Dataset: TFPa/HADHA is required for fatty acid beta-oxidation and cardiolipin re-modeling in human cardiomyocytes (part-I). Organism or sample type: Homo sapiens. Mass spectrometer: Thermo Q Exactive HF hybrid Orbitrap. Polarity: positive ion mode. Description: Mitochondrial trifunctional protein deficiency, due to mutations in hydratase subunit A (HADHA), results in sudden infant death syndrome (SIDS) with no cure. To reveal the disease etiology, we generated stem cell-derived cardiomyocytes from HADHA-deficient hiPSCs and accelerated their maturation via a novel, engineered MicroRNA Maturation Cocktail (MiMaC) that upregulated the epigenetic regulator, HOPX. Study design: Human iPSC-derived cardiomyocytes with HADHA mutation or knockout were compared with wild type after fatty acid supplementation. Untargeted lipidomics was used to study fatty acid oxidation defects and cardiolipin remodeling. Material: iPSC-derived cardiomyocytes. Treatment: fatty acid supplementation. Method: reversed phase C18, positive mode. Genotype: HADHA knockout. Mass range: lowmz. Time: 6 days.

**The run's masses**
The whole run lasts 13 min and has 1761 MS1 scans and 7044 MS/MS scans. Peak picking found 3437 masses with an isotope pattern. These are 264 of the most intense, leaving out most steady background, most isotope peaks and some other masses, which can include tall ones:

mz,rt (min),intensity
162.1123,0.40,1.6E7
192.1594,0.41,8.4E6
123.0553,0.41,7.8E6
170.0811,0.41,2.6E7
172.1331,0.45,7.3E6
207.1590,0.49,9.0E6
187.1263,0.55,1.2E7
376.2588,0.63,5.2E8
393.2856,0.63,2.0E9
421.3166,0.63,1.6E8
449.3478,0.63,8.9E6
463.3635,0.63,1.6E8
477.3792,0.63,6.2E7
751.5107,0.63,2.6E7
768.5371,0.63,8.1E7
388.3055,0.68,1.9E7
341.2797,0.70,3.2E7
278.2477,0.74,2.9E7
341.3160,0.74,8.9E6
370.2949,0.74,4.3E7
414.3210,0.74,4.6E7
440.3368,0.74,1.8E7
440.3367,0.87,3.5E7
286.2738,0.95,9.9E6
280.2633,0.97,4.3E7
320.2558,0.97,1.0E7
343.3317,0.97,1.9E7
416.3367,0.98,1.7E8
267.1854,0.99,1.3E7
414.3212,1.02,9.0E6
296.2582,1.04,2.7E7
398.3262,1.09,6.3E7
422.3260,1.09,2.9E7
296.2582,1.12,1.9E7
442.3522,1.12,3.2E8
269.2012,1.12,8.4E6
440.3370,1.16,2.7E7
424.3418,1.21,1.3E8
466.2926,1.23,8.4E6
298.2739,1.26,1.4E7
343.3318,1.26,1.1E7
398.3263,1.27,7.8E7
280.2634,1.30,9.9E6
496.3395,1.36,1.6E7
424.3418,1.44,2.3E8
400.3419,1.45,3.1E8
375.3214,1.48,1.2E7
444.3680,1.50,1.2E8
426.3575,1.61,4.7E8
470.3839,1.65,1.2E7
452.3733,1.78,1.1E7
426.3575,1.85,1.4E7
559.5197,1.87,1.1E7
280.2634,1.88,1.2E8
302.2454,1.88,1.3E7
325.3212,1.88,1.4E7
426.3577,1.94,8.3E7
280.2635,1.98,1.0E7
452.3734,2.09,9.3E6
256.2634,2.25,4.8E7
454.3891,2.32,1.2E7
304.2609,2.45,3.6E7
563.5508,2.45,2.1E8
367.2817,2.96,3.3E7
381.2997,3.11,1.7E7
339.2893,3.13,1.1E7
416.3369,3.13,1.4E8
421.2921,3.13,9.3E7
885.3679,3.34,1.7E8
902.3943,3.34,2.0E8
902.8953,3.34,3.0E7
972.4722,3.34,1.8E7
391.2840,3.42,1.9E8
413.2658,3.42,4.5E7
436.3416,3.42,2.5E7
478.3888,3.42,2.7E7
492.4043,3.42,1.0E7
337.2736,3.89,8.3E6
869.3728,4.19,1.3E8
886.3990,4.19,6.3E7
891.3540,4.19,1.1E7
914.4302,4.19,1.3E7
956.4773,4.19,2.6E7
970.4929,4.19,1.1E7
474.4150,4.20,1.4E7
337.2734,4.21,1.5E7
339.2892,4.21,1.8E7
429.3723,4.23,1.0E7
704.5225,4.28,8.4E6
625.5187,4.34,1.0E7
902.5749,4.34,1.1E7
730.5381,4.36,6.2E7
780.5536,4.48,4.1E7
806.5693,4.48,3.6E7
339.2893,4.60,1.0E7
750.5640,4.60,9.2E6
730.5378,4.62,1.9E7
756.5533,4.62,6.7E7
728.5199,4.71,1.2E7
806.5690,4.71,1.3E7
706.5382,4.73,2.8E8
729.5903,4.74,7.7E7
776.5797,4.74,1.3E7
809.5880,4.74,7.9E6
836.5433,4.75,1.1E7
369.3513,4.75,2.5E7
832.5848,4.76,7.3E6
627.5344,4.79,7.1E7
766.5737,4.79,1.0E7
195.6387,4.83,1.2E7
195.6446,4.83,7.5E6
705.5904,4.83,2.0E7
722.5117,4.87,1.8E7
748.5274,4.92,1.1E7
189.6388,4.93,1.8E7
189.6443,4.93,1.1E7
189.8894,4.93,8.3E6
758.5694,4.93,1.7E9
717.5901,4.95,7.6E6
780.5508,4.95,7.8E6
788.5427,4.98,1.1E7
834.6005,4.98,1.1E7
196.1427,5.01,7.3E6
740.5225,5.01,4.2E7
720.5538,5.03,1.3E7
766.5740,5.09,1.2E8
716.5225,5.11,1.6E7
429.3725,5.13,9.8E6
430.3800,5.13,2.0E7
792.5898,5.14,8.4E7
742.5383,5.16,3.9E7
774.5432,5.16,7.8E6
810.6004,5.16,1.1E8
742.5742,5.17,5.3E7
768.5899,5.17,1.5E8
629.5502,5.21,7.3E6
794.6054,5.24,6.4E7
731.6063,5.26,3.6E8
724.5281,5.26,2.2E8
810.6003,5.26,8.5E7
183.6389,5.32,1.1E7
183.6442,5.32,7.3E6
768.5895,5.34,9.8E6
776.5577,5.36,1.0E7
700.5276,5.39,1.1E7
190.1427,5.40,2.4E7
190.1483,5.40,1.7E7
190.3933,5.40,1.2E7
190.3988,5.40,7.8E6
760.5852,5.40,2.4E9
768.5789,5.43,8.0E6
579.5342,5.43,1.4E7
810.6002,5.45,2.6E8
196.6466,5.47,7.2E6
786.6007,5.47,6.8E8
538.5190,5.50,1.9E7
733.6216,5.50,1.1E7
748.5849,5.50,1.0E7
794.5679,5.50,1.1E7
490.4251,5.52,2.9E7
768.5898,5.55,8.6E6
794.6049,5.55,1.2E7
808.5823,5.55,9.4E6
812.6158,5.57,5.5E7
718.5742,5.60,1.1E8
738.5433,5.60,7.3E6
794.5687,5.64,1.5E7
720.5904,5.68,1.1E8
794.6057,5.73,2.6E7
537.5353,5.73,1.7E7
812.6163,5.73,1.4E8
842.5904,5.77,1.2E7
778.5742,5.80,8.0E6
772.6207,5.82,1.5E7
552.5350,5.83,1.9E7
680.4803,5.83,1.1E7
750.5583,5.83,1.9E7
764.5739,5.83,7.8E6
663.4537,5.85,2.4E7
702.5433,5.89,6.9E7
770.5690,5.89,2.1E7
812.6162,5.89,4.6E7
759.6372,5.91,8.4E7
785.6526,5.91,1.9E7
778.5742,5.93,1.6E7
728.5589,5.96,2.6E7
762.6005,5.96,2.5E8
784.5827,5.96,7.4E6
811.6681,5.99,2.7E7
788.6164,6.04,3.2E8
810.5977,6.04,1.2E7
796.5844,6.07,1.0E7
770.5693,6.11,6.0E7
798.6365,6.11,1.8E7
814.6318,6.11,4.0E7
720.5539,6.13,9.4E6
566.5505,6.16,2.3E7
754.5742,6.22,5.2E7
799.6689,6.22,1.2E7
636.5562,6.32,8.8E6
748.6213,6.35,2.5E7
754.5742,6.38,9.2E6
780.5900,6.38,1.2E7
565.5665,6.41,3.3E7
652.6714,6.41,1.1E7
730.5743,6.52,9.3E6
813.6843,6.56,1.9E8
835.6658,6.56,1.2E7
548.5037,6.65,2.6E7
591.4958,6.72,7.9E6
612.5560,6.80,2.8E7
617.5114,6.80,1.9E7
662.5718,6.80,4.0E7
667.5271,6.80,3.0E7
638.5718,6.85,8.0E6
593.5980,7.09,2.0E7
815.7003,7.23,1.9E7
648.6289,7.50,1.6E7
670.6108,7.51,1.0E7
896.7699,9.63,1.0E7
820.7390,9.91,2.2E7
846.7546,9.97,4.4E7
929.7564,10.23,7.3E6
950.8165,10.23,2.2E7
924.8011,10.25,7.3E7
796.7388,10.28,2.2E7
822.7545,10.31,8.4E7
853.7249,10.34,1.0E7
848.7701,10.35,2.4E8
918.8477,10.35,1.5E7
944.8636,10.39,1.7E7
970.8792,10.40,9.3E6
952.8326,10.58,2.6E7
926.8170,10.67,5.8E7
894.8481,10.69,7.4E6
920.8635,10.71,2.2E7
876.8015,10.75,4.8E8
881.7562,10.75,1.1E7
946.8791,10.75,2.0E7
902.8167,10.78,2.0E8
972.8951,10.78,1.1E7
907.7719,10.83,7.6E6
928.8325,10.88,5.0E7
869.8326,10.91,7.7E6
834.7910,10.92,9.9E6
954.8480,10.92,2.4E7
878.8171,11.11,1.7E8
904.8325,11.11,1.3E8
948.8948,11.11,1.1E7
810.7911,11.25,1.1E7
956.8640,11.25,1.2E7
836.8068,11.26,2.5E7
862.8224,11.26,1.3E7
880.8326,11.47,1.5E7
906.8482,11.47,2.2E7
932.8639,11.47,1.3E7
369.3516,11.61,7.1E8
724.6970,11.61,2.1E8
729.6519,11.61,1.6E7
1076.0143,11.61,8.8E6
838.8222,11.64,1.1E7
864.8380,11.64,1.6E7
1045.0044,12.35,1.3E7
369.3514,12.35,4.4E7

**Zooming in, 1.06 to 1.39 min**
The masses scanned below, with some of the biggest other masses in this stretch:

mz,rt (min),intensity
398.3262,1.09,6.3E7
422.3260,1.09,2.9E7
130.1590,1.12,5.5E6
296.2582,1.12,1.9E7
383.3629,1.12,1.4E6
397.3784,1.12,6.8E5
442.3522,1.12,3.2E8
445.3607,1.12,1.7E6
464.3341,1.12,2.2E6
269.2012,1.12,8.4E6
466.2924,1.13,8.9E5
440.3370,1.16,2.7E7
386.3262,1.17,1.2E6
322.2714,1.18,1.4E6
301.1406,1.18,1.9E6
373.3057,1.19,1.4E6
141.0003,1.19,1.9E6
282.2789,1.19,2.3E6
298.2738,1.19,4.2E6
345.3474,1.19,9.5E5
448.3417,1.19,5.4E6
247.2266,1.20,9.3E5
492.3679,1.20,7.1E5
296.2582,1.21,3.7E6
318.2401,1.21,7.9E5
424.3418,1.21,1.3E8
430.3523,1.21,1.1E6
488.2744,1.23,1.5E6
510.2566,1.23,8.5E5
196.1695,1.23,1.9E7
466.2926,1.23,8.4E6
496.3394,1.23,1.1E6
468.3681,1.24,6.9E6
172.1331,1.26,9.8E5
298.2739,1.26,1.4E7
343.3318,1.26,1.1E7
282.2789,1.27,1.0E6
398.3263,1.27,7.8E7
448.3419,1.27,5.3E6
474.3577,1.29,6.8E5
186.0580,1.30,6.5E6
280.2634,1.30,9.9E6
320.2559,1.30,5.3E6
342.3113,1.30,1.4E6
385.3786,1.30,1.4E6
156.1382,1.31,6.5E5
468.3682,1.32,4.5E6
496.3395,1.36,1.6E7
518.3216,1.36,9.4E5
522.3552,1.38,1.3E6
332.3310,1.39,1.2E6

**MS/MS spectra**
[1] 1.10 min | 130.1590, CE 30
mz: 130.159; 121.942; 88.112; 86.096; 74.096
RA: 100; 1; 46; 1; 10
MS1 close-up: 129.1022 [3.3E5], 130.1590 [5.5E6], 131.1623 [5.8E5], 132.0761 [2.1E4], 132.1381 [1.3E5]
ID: The ion is C8H20N+. Confidence 1.00. Class: Organonitrogen compounds.
Assigned peaks:
- 74.096 C4H12N+ loss of C4H8
- 88.112 C5H14N+ loss of C3H6
- 130.159 C8H20N+ (precursor)

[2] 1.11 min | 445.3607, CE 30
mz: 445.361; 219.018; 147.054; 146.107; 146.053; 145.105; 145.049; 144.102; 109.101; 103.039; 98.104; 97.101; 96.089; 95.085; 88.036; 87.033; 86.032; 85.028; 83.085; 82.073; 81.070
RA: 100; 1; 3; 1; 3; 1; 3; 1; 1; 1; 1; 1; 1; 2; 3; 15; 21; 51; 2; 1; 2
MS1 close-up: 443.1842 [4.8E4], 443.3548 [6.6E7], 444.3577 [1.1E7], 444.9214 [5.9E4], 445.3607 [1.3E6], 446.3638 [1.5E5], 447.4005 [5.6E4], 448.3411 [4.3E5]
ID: By mass alone: 145.049 C6H9O4+, 85.028 C4H5O2+.

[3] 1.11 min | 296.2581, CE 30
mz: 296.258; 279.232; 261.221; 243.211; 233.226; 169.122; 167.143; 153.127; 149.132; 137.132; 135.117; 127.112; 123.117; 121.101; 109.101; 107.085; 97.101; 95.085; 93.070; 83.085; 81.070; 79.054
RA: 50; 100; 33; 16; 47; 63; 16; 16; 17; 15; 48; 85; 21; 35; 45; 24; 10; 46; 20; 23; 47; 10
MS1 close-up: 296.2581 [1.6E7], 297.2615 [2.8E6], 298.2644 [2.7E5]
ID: The ion is C18H34NO2+. Confidence 0.98.
Assigned peaks:
- 79.054 C6H7+
- 81.070 C6H9+
- 83.085 C6H11+
- 93.070 C7H9+
- 95.085 C7H11+
- 97.101 C7H13+
- 107.085 C8H11+
- 109.101 C8H13+
- 121.101 C9H13+
- 123.117 C9H15+
- 127.112 C8H15O+
- 135.117 C10H15+
- 137.132 C10H17+
- 149.132 C11H17+
- 153.127 C10H17O+
- 167.143 C11H19O+
- 169.122 C10H17O2+
- 233.226 C17H29+ loss of CH5NO2
- 243.211 C18H27+ loss of 2 H2O + NH3
- 261.221 C18H29O+ loss of H2O + NH3
- 279.232 C18H31O2+ loss of NH3
- 296.258 C18H34NO2+ (precursor)

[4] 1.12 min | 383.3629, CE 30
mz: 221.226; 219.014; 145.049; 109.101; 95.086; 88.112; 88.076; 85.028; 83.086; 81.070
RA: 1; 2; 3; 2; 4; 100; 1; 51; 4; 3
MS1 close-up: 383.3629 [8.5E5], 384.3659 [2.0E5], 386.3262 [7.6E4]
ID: Best ion formula, uncertain: C23H47N2O2+. Confidence 0.70.
Assigned peaks:
- 85.028 C4H5O2+
- 88.112 C5H14N+

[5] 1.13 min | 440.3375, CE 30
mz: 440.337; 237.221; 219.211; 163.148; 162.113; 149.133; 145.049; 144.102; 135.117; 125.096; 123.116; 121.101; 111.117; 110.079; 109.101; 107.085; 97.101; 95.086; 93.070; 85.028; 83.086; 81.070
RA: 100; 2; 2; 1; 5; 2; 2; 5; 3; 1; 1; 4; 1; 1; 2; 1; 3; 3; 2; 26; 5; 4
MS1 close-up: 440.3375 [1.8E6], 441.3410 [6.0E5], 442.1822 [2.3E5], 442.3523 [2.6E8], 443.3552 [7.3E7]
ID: Fragments are those of a acylcarnitine. Mass fits CAR 18:2;O, C25H45NO5, as [M+H]+. The places of the oxygens and of any double bond are not determined.
Assigned peaks:
- 81.070 C6H9+
- 83.086 C6H11+
- 85.028 C4H5O2+
- 93.070 C7H9+
- 95.086 C7H11+
- 97.101 C7H13+
- 107.085 C8H11+
- 109.101 C8H13+
- 121.101 C9H13+
- 123.116 C9H15+
- 135.117 C10H15+
- 144.102 C7H14NO2+
- 145.049 C6H9O4+
- 149.133 C11H17+
- 162.113 C7H16NO3+
- 219.211 C16H27+
- 237.221 C16H29O+
- 440.337 C25H46NO5+ (precursor)

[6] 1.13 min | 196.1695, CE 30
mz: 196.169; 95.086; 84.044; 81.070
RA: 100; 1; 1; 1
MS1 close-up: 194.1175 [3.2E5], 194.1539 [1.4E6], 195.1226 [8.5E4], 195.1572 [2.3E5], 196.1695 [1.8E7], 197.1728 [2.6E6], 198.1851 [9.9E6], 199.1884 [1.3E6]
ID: The ion is C12H22NO+. Confidence 1.00.
Assigned peaks:
- 81.070 C6H9+
- 84.044 C4H6NO+
- 95.086 C7H11+
- 196.169 C12H22NO+ (precursor)

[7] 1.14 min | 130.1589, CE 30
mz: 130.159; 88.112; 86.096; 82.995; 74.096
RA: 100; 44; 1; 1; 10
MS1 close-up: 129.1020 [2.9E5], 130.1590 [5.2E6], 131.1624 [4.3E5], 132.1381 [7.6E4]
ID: The ion is C8H20N+. Confidence 1.00. Class: Organonitrogen compounds.
Assigned peaks:
- 74.096 C4H12N+ loss of C4H8
- 88.112 C5H14N+ loss of C3H6
- 130.159 C8H20N+ (precursor)

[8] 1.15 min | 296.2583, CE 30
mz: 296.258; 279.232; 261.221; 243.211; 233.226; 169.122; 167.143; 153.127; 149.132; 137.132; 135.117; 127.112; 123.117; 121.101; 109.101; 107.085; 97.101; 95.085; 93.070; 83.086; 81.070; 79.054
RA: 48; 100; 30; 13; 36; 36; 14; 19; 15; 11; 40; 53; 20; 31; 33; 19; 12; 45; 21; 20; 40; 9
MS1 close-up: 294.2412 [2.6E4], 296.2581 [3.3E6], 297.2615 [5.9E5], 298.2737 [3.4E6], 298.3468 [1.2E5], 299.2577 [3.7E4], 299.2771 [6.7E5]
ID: The ion is C18H34NO2+. Confidence 0.98.
Assigned peaks:
- 79.054 C6H7+
- 81.070 C6H9+
- 83.086 C6H11+
- 93.070 C7H9+
- 95.085 C7H11+
- 97.101 C7H13+
- 107.085 C8H11+
- 109.101 C8H13+
- 121.101 C9H13+
- 123.117 C9H15+
- 127.112 C8H15O+
- 135.117 C10H15+
- 137.132 C10H17+
- 149.132 C11H17+
- 153.127 C10H17O+
- 167.143 C11H19O+
- 169.122 C10H17O2+
- 233.226 C17H29+ loss of CH5NO2
- 243.211 C18H27+ loss of 2 H2O + NH3
- 261.221 C18H29O+ loss of H2O + NH3
- 279.232 C18H31O2+ loss of NH3
- 296.258 C18H34NO2+ (precursor)

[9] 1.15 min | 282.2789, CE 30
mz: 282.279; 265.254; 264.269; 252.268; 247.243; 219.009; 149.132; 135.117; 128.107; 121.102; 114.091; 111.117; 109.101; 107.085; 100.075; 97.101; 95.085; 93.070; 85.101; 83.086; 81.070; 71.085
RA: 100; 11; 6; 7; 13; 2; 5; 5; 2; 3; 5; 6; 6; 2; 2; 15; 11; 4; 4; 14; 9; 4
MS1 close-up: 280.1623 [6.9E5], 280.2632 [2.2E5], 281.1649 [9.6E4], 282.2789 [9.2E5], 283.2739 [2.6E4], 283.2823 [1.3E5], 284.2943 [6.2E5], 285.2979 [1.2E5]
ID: [M+H]+ of C18H35NO. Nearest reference: FA 18:1 amide; the fit is partial. Compound class: fatty acid amide.
Assigned peaks:
- 71.085 C5H11+
- 81.070 C6H9+
- 83.086 C6H11+
- 85.101 C6H13+
- 95.085 C7H11+
- 97.101 C7H13+
- 100.075 C5H10NO+
- 107.085 C8H11+
- 109.101 C8H13+
- 111.117 C8H15+
- 114.091 C6H12NO+
- 121.102 C9H13+
- 128.107 C7H14NO+
- 135.117 C10H15+
- 149.132 C11H17+
- 247.243 C18H31+ loss of H2O + NH3
- 265.254 C18H33O+ loss of NH3
- 282.279 C18H36NO+ (precursor)

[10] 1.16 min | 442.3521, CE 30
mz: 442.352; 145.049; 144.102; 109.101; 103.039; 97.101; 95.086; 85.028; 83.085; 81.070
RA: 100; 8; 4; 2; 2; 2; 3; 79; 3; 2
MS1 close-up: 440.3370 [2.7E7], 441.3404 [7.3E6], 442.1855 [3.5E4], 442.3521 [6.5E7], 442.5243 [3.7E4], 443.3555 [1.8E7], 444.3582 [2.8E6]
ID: [M+H]+ of CAR 18:1;O, C25H47NO5 (rule-based lipid annotation).
Assigned peaks:
- 85.028 C4H5O2+
- 144.102 C7H14NO2+
- 145.049 C6H9O4+
- 442.352 C25H48NO5+ (precursor)

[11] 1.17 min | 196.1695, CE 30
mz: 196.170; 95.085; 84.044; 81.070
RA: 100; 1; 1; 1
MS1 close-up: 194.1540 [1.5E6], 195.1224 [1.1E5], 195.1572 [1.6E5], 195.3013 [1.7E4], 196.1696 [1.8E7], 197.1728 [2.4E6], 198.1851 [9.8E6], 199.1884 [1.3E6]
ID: The ion is C12H22NO+. Confidence 1.00.
Assigned peaks:
- 81.070 C6H9+
- 84.044 C4H6NO+
- 95.085 C7H11+
- 196.170 C12H22NO+ (precursor)

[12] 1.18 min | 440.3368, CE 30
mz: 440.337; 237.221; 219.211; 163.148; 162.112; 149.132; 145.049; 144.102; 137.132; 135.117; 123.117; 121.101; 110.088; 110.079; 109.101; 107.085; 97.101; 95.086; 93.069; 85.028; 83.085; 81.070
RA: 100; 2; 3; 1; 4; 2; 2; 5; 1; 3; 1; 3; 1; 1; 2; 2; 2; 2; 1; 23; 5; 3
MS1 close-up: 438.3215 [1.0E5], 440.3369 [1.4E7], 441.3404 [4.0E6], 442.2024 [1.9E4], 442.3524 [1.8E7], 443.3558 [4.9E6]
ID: acylcarnitine; CAR 18:2;O; C25H45NO5; [M+H]+. The places of the oxygens and of any double bond are not determined.
Assigned peaks:
- 81.070 C6H9+
- 83.085 C6H11+
- 85.028 C4H5O2+
- 93.069 C7H9+
- 95.086 C7H11+
- 97.101 C7H13+
- 107.085 C8H11+
- 109.101 C8H13+
- 121.101 C9H13+
- 123.117 C9H15+
- 135.117 C10H15+
- 137.132 C10H17+
- 144.102 C7H14NO2+
- 145.049 C6H9O4+
- 149.132 C11H17+
- 162.112 C7H16NO3+
- 163.148 C12H19+
- 219.211 C16H27+
- 237.221 C16H29O+
- 440.337 C25H46NO5+ (precursor)

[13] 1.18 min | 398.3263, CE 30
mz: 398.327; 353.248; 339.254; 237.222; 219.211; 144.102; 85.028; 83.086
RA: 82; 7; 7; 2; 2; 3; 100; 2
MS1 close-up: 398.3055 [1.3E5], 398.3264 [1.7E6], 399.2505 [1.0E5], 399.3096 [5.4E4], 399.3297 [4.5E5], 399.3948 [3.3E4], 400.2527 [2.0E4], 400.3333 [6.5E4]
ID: acylcarnitine; CAR 16:1; C23H43NO4; [M+H]+.
Assigned peaks:
- 85.028 C4H5O2+
- 339.254 C20H35O4+ loss of C3H9N
- 398.327 C23H44NO4+ (precursor)

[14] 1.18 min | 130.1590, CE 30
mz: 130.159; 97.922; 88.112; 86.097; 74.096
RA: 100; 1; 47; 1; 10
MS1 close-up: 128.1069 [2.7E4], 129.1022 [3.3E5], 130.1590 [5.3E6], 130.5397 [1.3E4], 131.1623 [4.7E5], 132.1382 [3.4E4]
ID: The ion is C8H20N+. Confidence 1.00. Class: Organonitrogen compounds.
Assigned peaks:
- 74.096 C4H12N+ loss of C4H8
- 88.112 C5H14N+ loss of C3H6
- 130.159 C8H20N+ (precursor)

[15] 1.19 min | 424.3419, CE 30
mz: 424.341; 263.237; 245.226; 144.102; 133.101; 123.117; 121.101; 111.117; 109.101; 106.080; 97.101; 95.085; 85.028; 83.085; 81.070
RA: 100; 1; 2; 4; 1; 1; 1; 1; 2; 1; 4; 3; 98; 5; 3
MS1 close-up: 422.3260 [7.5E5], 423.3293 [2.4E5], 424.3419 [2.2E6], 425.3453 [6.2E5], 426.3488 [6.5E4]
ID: The ion is C25H46NO4+. Confidence 1.00. Class: Fatty Acyls.
Assigned peaks:
- 83.085 C6H11+
- 85.028 C4H5O2+
- 144.102 C7H14NO2+
- 424.341 C25H46NO4+ (precursor)

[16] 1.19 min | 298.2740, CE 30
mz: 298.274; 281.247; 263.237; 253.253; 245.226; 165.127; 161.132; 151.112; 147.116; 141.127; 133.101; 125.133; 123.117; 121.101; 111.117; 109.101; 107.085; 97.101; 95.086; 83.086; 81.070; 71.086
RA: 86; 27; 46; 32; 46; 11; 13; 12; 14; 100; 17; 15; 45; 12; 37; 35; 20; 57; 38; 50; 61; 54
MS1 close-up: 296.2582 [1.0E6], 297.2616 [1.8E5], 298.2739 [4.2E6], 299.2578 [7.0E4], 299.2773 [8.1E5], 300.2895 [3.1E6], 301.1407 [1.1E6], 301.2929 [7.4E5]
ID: The ion is C18H36NO2+. Confidence 1.00. Class: Fatty Acyls.
Assigned peaks:
- 71.086 C5H11+
- 81.070 C6H9+
- 83.086 C6H11+
- 95.086 C7H11+
- 97.101 C7H13+
- 107.085 C8H11+
- 109.101 C8H13+
- 111.117 C8H15+
- 121.101 C9H13+
- 123.117 C9H15+
- 125.133 C9H17+
- 133.101 C10H13+
- 141.127 C9H17O+
- 147.116 C11H15+
- 151.112 C10H15O+
- 161.132 C12H17+
- 245.226 C18H29+ loss of 2 H2O + NH3
- 253.253 C17H33O+ loss of CH3NO
- 263.237 C18H31O+ loss of H2O + NH3
- 281.247 C18H33O2+ loss of NH3
- 298.274 C18H36NO2+ (precursor)

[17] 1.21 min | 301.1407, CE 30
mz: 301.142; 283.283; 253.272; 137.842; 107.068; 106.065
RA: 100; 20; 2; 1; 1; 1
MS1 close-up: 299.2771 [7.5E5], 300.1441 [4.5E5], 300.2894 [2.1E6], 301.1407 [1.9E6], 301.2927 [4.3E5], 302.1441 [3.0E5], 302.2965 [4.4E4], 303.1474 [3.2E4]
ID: The ion is C16H22NaO4+. Another ion of the same compound would help confirm this.

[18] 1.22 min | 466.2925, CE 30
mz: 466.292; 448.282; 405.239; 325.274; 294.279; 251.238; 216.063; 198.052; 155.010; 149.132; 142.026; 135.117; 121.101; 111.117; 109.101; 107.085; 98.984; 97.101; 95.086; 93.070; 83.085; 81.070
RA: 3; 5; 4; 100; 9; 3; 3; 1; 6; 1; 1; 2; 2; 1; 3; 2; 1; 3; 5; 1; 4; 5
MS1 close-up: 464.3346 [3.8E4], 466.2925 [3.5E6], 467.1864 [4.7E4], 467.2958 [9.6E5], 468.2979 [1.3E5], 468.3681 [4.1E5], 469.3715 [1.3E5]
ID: [M+H]+ of LPE 17:1, C22H44NO7P (rule-based lipid annotation).
Assigned peaks:
- 81.070 C6H9+
- 95.086 C7H11+
- 155.010 C3H8O5P+
- 294.279 C19H36NO+
- 325.274 C20H37O3+
- 405.239 C20H38O6P+ loss of C2H7NO
- 448.282 C22H43NO6P+ loss of H2O
- 466.292 C22H45NO7P+ (precursor)

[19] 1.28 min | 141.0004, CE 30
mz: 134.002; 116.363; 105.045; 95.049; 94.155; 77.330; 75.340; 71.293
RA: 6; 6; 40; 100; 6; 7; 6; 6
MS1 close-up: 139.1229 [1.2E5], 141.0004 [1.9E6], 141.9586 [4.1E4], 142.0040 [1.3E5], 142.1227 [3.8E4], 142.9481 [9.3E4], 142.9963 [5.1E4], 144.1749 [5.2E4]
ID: The ion is C6H5O2S+. This scan alone may not settle the call. Some main peaks are unassigned, so the spectrum may be mixed.

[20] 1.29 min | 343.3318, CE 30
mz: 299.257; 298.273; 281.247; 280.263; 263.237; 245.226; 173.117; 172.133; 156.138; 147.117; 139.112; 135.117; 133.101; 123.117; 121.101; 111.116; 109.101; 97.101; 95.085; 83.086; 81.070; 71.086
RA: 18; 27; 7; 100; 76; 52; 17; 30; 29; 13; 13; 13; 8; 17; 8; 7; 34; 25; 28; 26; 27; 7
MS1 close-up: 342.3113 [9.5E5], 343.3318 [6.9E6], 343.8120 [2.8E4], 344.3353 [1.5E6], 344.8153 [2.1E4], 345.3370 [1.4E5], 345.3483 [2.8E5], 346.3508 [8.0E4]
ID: Best ion formula, uncertain: C20H43N2O2+. This scan alone may not settle the call. Confidence 0.90.
Assigned peaks:
- 71.086 C5H11+
- 81.070 C6H9+
- 83.086 C6H11+
- 95.085 C7H11+
- 97.101 C7H13+
- 109.101 C8H13+
- 111.116 C8H15+
- 121.101 C9H13+
- 123.117 C9H15+
- 133.101 C10H13+
- 135.117 C10H15+
- 139.112 C9H15O+
- 147.117 C11H15+
- 156.138 C9H18NO+
- 172.133 C9H18NO2+
- 280.263 C18H34NO+
- 298.273 C18H36NO2+ loss of C2H7N

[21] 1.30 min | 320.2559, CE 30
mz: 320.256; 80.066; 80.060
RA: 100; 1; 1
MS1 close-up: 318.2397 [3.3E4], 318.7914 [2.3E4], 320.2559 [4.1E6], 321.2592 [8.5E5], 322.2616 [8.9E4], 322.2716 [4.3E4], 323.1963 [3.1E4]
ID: The ion is C18H35NNaO2+. Another ion of the same compound would help confirm this.

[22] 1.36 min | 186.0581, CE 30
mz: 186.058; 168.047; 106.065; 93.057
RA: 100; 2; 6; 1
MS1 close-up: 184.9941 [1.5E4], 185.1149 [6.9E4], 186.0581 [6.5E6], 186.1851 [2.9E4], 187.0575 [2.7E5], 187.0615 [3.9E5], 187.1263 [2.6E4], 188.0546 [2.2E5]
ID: Best ion formula, uncertain: C8H12NO2S+. The call may need more than this one scan. Confidence 0.73.
Assigned peaks:
- 93.057 C6H7N+•
- 106.065 C7H8N+ loss of CH4O2S
- 168.047 C8H10NOS+ loss of H2O
- 186.058 C8H12NO2S+ (precursor)

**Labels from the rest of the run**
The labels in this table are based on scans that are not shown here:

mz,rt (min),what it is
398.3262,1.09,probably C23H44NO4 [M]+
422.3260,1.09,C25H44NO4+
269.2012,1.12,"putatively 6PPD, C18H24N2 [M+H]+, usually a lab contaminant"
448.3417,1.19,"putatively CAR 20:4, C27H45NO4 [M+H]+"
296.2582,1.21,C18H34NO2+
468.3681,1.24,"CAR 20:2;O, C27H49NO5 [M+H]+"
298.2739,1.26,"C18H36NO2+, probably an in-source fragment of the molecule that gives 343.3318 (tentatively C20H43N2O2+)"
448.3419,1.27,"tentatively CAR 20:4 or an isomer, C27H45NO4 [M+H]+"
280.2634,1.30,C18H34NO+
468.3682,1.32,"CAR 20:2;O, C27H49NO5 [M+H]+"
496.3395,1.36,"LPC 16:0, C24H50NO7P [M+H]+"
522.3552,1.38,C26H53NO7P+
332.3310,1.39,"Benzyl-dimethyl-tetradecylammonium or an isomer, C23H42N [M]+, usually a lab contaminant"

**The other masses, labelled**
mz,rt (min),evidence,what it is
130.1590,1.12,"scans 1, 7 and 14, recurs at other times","C8H20N+ (perhaps background, or a peak's tail)"
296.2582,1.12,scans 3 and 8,C18H34NO2+
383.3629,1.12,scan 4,tentatively C23H47N2O2+
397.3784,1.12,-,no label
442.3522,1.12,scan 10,"CAR 18:1;O, C25H47NO5 [M+H]+"
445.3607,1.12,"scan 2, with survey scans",probably an isotope peak of 442.3522
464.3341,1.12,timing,probably [M+Na]+ of the molecule that gives 442.3522 (CAR 18:1;O)
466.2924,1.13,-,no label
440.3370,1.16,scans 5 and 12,"CAR 18:2;O, C25H45NO5 [M+H]+"
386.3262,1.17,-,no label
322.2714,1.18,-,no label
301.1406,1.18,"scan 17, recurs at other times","probably C16H22NaO4+ (perhaps background, or a peak's tail)"
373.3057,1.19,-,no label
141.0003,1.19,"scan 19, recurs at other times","probably C6H5O2S+ (the spectrum may be mixed) (perhaps background, or a peak's tail)"
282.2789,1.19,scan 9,"tentatively FA 18:1 amide or an isomer, C18H35NO [M+H]+, usually a lab contaminant"
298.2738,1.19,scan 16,C18H36NO2+
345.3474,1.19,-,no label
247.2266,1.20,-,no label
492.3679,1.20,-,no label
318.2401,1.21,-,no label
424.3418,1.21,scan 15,C25H46NO4+
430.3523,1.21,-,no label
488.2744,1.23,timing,probably [M+Na]+ of the molecule that gives 466.2926 (LPE 17:1)
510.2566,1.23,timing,probably [M+2Na-H]+ of the molecule that gives 466.2926 (LPE 17:1)
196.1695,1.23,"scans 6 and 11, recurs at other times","C12H22NO+ (perhaps background, or a peak's tail)"
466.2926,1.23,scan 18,"LPE 17:1, C22H44NO7P [M+H]+"
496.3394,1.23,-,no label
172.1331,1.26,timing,probably an in-source fragment of the molecule that gives 343.3318 (tentatively C20H43N2O2+)
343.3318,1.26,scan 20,tentatively C20H43N2O2+
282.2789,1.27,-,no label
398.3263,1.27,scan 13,"CAR 16:1, C23H43NO4 [M+H]+"
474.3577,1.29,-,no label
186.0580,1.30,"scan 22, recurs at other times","tentatively C8H12NO2S+ (perhaps background, or a peak's tail)"
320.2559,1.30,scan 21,probably C18H35NNaO2+
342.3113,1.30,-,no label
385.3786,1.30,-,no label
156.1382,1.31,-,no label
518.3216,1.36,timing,probably [M+Na]+ of the molecule that gives 496.3395 (LPC 16:0)

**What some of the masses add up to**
- At 1.12 min, 2 masses probably come from one molecule, CAR 18:1;O (C25H47NO5): 442.3522 [M+H]+ and 464.3341 [M+Na]+.
- At 1.23 min, 3 masses probably come from one molecule, LPE 17:1 (C22H44NO7P): 466.2926 [M+H]+, 488.2744 [M+Na]+ and 510.2566 [M+2Na-H]+.
- At 1.36 min, 2 masses probably come from one molecule, LPC 16:0 (C24H50NO7P): 496.3395 [M+H]+ and 518.3216 [M+Na]+.